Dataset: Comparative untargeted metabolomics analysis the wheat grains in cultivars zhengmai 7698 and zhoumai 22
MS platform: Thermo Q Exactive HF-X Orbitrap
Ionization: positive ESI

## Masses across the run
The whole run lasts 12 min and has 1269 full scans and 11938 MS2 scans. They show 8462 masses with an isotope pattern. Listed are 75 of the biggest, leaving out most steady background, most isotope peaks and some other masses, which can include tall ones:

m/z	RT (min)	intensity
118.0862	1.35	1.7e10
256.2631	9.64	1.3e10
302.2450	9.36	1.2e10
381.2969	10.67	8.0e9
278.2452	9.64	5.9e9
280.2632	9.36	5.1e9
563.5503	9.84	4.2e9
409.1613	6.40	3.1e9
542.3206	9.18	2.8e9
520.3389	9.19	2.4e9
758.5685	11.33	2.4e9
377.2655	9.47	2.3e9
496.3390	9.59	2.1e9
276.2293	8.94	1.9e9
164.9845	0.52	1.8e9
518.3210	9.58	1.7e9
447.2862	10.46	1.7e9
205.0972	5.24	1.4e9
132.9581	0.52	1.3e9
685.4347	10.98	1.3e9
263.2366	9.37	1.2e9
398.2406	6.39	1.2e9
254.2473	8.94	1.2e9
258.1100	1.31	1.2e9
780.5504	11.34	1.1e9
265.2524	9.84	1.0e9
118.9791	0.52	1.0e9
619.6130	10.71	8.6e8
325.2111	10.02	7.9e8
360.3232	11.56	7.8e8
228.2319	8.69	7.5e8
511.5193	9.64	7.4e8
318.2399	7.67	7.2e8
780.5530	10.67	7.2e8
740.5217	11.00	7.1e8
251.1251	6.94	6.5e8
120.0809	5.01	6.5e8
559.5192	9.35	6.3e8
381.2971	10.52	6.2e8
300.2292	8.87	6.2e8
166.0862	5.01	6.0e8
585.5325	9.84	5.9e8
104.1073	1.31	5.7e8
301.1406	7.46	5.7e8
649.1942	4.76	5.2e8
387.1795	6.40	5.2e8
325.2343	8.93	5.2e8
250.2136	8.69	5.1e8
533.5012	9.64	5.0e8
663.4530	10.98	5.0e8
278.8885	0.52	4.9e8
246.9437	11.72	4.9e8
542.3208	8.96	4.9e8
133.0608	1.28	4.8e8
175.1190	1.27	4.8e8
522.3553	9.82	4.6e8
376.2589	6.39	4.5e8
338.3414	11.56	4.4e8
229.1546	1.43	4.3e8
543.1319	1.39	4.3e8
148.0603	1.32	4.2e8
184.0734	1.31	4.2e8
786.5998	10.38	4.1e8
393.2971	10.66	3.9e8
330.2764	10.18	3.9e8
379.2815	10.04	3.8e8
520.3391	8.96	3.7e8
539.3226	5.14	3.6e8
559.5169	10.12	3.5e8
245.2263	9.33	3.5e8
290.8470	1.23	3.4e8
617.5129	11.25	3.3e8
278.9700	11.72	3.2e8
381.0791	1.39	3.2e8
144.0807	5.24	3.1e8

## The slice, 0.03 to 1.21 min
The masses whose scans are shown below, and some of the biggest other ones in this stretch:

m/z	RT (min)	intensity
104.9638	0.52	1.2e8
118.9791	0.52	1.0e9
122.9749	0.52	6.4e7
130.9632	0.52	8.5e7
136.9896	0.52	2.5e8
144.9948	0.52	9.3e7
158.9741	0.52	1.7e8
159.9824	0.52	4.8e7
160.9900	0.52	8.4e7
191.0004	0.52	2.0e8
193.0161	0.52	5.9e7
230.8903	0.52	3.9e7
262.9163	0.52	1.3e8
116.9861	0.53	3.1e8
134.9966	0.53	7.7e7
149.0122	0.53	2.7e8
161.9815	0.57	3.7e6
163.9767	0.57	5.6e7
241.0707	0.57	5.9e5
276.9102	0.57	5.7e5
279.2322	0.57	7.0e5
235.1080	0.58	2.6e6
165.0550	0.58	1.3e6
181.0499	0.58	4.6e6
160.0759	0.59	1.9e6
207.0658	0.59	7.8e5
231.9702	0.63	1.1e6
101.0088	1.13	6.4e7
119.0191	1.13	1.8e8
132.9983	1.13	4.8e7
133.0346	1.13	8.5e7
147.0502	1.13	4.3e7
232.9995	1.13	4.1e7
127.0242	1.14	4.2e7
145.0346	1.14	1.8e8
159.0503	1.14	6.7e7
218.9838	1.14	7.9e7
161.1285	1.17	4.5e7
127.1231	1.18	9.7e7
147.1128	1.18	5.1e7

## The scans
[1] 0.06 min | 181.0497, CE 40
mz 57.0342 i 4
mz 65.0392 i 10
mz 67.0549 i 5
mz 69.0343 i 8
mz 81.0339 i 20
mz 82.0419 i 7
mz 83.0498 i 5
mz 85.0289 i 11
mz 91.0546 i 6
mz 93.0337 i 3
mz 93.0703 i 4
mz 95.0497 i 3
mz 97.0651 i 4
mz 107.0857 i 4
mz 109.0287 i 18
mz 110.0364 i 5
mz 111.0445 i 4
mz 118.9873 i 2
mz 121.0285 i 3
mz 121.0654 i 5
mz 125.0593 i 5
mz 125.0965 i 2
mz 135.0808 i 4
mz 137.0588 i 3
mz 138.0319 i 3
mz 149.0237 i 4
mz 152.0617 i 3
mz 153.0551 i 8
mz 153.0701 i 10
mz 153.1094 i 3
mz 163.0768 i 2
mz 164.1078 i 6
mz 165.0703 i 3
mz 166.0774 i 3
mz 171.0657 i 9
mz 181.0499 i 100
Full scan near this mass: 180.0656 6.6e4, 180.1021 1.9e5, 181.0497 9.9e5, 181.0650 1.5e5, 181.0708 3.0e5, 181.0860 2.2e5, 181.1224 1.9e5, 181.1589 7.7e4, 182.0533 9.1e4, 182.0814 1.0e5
Composition C9H9O4+; not identified further.
Peaks:
  57.0342 C3H5O+
  65.0392 C5H5+
  67.0549 C5H7+
  69.0343 C4H5O+
  81.0339 C5H5O+
  83.0498 C5H7O+ (loss of C4H2O3)
  85.0289 C4H5O2+ (loss of C5H4O2)
  91.0546 C7H7+ (loss of C2H2O4)
  93.0337 C6H5O+ (loss of C3H4O3)
  93.0703 C7H9+ (loss of C2O4)
  95.0497 C6H7O+ (loss of C3H2O3)
  97.0651 C6H9O+ (loss of C3O3)
  109.0287 C6H5O2+ (loss of C3H4O2)
  110.0364 C6H6O2+•
  111.0445 C6H7O2+ (loss of C3H2O2)
  121.0285 C7H5O2+ (loss of C2H4O2)
  125.0593 C7H9O2+ (loss of C2O2)
  138.0319 C7H6O3+•
  149.0237 C8H5O3+ (loss of CH4O)
  153.0551 C8H9O3+ (loss of CO)
  181.0499 C9H9O4+ precursor

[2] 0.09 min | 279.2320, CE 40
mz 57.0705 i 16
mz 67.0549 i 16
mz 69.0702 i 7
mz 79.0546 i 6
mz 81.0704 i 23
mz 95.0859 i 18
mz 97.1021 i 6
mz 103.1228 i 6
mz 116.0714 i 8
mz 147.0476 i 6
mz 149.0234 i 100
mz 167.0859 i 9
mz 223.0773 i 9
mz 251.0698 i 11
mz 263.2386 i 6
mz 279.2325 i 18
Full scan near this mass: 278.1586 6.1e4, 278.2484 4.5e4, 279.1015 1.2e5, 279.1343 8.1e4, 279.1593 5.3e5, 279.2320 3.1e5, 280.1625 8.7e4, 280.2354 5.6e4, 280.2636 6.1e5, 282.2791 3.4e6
Composition C18H31O2+; not identified further. Some main peaks are unassigned, so the spectrum may be mixed. The spectrum may be mixed.

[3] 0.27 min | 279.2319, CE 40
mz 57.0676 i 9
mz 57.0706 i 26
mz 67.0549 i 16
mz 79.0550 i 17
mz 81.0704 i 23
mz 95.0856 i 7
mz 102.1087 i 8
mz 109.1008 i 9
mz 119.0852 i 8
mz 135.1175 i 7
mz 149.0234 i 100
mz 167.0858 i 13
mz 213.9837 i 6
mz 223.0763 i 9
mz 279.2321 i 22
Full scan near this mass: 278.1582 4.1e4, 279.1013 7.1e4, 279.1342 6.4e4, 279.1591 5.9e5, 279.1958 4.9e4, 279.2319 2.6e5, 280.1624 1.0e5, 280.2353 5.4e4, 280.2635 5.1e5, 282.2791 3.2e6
Composition C18H31O2+; not identified further. The spectrum may be mixed.

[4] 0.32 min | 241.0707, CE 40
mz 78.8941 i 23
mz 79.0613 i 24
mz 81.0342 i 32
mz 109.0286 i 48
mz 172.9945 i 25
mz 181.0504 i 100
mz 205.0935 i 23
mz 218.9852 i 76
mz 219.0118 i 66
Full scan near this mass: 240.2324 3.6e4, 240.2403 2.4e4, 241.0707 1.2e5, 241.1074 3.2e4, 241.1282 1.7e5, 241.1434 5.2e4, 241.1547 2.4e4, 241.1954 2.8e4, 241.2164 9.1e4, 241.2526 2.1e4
Tentative composition C11H13O6+. The spectrum may be mixed.

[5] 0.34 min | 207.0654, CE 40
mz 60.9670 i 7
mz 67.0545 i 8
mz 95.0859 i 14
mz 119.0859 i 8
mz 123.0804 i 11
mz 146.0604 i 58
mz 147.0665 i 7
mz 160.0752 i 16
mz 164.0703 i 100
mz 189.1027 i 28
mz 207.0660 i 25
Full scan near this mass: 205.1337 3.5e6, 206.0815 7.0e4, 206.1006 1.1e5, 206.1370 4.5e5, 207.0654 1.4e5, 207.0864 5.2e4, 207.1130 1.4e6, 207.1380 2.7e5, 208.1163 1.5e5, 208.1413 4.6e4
Tentative composition C11H11O4+. The call may need more than this one scan. The spectrum may be mixed.

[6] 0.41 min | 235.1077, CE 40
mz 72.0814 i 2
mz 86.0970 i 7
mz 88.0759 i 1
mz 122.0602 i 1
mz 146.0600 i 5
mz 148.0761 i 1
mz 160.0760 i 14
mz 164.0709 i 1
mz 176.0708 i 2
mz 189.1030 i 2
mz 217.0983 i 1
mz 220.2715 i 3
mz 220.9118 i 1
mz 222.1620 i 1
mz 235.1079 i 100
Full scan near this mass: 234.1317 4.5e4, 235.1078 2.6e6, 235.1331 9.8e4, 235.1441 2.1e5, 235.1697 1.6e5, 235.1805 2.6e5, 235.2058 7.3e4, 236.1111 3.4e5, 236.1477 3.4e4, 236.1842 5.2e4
Ion C12H15N2O3+, likely [M+H]+ of C12H14N2O3; structure open.
Peaks:
  72.0814 C4H10N+
  88.0759 C4H10NO+
  122.0602 C7H8NO+
  146.0600 C9H8NO+ (loss of C3H7NO2)
  148.0761 C9H10NO+ (loss of C3H5NO2)
  160.0760 C10H10NO+ (loss of C2H5NO2)
  164.0709 C9H10NO2+ (loss of C3H5NO)
  176.0708 C10H10NO2+ (loss of C2H5NO)
  189.1030 C11H13N2O+ (loss of CH2O2)
  217.0983 C12H13N2O2+ (loss of H2O)
  235.1079 C12H15N2O3+ precursor
Ranked candidates for C12H14N2O3 [M+H]+:
  O=C(CO)NCCc1c[nH]c2ccc(O)cc12 (in silico) (5%)
  O=C(O)N1CC2CC(C1)c1cccc(=O)n1C2 (in silico) (3%)
  O=C(O)C1NCC2CC1Cn1c2cccc1=O (in silico) (3%)
  other (89%)

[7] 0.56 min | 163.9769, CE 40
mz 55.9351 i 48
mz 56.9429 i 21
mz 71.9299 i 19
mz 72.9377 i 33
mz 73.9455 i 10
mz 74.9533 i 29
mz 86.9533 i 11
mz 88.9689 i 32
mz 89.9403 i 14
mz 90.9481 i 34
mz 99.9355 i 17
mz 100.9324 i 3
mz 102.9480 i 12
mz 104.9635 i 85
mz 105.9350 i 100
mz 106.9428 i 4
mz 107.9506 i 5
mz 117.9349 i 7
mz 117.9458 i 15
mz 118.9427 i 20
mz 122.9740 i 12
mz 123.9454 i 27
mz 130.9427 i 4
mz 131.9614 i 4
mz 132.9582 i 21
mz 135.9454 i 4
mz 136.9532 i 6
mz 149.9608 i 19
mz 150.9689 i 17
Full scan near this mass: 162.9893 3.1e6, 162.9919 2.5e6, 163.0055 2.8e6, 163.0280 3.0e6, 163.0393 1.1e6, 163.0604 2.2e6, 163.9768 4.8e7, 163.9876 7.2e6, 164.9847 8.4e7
Likely inorganic or metal-containing ion.

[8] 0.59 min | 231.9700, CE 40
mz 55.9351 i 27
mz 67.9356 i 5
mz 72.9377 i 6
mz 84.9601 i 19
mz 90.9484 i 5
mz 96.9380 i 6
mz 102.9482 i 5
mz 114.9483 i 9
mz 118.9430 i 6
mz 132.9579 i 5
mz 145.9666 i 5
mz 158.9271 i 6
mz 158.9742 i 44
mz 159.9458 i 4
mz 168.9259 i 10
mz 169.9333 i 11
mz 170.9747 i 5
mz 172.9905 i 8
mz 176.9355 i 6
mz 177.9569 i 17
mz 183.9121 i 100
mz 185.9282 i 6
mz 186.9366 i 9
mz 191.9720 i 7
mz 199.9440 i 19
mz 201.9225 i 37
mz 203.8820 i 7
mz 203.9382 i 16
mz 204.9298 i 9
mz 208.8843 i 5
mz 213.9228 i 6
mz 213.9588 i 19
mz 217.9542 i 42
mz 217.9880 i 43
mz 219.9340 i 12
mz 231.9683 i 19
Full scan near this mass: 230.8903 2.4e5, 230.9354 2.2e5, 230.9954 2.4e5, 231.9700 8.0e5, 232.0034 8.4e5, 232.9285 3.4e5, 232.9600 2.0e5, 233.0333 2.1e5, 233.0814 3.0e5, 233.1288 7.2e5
Likely inorganic or metal-containing ion. The spectrum may be mixed.

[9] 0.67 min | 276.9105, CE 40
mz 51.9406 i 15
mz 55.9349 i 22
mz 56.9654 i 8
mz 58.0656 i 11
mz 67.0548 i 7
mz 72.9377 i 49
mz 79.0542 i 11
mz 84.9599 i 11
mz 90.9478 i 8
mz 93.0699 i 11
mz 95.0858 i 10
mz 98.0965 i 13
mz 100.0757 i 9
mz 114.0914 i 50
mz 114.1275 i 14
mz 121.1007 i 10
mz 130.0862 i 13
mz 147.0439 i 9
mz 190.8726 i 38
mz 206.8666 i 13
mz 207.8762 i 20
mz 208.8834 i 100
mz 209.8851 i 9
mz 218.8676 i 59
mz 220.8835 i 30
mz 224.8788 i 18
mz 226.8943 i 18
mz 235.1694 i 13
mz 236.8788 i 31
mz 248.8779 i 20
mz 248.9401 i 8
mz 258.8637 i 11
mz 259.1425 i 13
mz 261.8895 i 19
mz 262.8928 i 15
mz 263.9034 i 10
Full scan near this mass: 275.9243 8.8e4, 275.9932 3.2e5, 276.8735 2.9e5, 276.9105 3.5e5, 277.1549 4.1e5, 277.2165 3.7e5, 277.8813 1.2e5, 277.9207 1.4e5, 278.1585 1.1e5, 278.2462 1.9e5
Likely inorganic or metal-containing ion. The spectrum may be mixed.

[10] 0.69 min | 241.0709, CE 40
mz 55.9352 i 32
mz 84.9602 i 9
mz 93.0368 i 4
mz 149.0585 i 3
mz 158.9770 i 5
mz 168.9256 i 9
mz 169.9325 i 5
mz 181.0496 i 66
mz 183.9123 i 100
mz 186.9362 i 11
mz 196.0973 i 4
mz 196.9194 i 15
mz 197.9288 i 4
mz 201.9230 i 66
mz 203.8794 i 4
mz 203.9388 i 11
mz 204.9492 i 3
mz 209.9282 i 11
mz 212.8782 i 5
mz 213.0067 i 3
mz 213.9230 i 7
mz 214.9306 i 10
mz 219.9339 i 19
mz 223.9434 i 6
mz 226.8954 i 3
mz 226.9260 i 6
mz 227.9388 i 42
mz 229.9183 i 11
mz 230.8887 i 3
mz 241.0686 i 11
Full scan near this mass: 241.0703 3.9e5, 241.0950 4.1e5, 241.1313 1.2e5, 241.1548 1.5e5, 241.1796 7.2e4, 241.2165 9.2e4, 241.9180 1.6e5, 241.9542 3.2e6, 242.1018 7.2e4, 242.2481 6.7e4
Likely inorganic or metal-containing ion. The spectrum may be mixed.

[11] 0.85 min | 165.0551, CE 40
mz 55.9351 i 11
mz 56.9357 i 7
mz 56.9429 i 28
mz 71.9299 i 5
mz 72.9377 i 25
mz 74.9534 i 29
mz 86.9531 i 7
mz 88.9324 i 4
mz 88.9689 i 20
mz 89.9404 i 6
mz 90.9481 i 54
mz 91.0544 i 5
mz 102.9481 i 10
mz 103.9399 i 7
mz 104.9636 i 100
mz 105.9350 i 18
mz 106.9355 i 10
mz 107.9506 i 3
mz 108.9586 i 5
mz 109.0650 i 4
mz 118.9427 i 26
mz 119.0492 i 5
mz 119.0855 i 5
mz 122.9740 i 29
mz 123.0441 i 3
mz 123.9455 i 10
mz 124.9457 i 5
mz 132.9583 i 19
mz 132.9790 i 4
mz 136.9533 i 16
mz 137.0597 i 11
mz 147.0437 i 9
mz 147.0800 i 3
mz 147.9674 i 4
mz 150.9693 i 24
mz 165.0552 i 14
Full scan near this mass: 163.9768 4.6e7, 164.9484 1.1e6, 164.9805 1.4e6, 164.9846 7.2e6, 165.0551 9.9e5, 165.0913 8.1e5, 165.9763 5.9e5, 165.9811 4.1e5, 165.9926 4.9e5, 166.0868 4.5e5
Likely inorganic or metal-containing ion. The spectrum may be mixed.

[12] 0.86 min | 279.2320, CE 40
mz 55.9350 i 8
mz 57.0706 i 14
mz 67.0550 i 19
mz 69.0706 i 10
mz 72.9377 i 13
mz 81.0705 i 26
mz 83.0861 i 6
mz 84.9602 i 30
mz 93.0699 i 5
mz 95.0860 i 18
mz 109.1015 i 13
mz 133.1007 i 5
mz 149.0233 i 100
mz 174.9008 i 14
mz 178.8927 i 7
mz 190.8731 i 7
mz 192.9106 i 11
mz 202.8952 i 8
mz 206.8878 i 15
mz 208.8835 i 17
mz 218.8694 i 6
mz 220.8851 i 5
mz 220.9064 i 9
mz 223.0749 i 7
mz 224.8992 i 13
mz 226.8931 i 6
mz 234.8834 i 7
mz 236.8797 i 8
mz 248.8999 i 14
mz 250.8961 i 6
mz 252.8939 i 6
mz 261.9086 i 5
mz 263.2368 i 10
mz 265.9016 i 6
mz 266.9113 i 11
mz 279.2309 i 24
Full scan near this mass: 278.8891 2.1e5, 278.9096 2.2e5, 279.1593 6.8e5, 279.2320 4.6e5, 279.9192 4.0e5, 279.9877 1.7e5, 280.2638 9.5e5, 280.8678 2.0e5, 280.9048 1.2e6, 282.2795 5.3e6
Tentative composition C18H31O2+. Some main peaks are unassigned, so the spectrum may be mixed. The spectrum may be mixed.

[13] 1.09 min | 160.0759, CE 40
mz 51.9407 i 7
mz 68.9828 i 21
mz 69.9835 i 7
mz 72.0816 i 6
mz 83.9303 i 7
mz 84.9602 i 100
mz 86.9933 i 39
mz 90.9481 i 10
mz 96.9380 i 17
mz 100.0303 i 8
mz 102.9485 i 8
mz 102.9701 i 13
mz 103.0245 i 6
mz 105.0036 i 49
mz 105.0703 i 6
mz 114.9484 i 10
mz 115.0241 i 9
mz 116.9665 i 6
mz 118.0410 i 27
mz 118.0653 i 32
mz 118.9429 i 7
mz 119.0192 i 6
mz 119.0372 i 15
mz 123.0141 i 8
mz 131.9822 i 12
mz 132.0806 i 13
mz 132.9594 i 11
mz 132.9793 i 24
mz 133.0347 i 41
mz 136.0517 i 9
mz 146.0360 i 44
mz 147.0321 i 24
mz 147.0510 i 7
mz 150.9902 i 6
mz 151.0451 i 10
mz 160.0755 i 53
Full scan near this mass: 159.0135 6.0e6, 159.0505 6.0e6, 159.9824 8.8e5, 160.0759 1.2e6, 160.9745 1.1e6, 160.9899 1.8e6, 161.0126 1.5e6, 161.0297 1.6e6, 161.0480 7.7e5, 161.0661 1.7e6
Tentative composition C10H10NO+. May be an in-source fragment. Some main peaks are unassigned, so the spectrum may be mixed. The spectrum may be mixed.

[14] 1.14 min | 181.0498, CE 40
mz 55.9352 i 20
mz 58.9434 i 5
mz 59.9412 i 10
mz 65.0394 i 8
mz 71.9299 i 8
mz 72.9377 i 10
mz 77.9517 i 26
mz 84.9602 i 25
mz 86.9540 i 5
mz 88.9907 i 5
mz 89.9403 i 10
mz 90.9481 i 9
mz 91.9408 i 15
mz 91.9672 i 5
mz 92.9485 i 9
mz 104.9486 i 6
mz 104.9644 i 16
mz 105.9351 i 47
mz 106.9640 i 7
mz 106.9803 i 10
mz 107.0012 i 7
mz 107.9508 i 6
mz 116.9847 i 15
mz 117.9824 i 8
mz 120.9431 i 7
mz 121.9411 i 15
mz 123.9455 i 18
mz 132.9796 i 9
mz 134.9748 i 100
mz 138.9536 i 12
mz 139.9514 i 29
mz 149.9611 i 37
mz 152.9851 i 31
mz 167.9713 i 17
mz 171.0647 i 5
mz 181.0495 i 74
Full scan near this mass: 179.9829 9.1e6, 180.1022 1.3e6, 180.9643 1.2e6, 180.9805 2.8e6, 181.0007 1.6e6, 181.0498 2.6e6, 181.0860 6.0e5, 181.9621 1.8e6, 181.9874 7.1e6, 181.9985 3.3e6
Composition C9H9O4+; not identified further. May be an in-source fragment. Some main peaks are unassigned, so the spectrum may be mixed. The spectrum may be mixed.

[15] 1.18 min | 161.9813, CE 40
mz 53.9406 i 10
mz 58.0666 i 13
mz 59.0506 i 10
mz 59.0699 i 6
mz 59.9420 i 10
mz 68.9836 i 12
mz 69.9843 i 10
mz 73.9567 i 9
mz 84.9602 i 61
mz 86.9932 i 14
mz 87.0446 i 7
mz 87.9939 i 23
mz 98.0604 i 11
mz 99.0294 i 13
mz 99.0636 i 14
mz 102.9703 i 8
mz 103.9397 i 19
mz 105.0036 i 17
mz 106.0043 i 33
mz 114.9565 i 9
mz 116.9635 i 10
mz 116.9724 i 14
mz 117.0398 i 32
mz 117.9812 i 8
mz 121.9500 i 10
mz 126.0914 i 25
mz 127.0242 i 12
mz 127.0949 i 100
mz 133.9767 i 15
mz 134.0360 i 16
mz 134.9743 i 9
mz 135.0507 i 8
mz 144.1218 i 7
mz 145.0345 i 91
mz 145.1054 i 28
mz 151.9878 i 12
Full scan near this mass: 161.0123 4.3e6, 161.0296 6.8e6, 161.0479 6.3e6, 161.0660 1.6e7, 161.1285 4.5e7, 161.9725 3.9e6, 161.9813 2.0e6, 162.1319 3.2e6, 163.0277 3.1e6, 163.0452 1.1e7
No formula scored well. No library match. The spectrum may be mixed.

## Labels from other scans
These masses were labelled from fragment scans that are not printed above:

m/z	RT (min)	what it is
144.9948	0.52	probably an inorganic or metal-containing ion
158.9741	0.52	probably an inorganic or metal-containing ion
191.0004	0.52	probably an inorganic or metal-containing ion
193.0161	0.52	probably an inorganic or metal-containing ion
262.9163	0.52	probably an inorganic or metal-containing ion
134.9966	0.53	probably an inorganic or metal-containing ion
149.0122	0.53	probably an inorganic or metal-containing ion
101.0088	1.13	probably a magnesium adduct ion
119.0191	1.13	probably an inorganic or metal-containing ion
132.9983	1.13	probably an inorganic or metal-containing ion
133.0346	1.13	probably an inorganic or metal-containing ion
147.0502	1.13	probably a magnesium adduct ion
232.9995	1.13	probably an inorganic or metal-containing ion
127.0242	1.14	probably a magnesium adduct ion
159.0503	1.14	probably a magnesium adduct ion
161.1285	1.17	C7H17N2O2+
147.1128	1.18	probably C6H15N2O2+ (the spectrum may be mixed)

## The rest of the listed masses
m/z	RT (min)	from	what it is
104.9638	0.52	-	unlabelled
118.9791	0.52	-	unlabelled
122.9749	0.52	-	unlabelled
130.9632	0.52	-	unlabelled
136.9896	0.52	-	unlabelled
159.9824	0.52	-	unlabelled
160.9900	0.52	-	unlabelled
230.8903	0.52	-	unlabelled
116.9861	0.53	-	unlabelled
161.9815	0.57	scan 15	unlabelled
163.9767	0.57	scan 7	probably an inorganic or metal-containing ion
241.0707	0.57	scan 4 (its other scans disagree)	tentatively C11H13O6+ (the spectrum may be mixed)
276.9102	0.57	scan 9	probably an inorganic or metal-containing ion
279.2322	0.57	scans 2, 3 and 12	probably C18H31O2+ (the spectrum may be mixed)
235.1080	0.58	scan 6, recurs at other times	probably C12H14N2O3 [M+H]+ (perhaps background, or a peak's tail)
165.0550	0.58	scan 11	probably an inorganic or metal-containing ion
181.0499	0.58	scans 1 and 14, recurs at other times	C9H9O4+ (perhaps background, or a peak's tail)
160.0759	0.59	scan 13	tentatively C10H10NO+ (the spectrum may be mixed)
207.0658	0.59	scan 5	tentatively C11H11O4+ (the spectrum may be mixed)
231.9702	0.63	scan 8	probably an inorganic or metal-containing ion
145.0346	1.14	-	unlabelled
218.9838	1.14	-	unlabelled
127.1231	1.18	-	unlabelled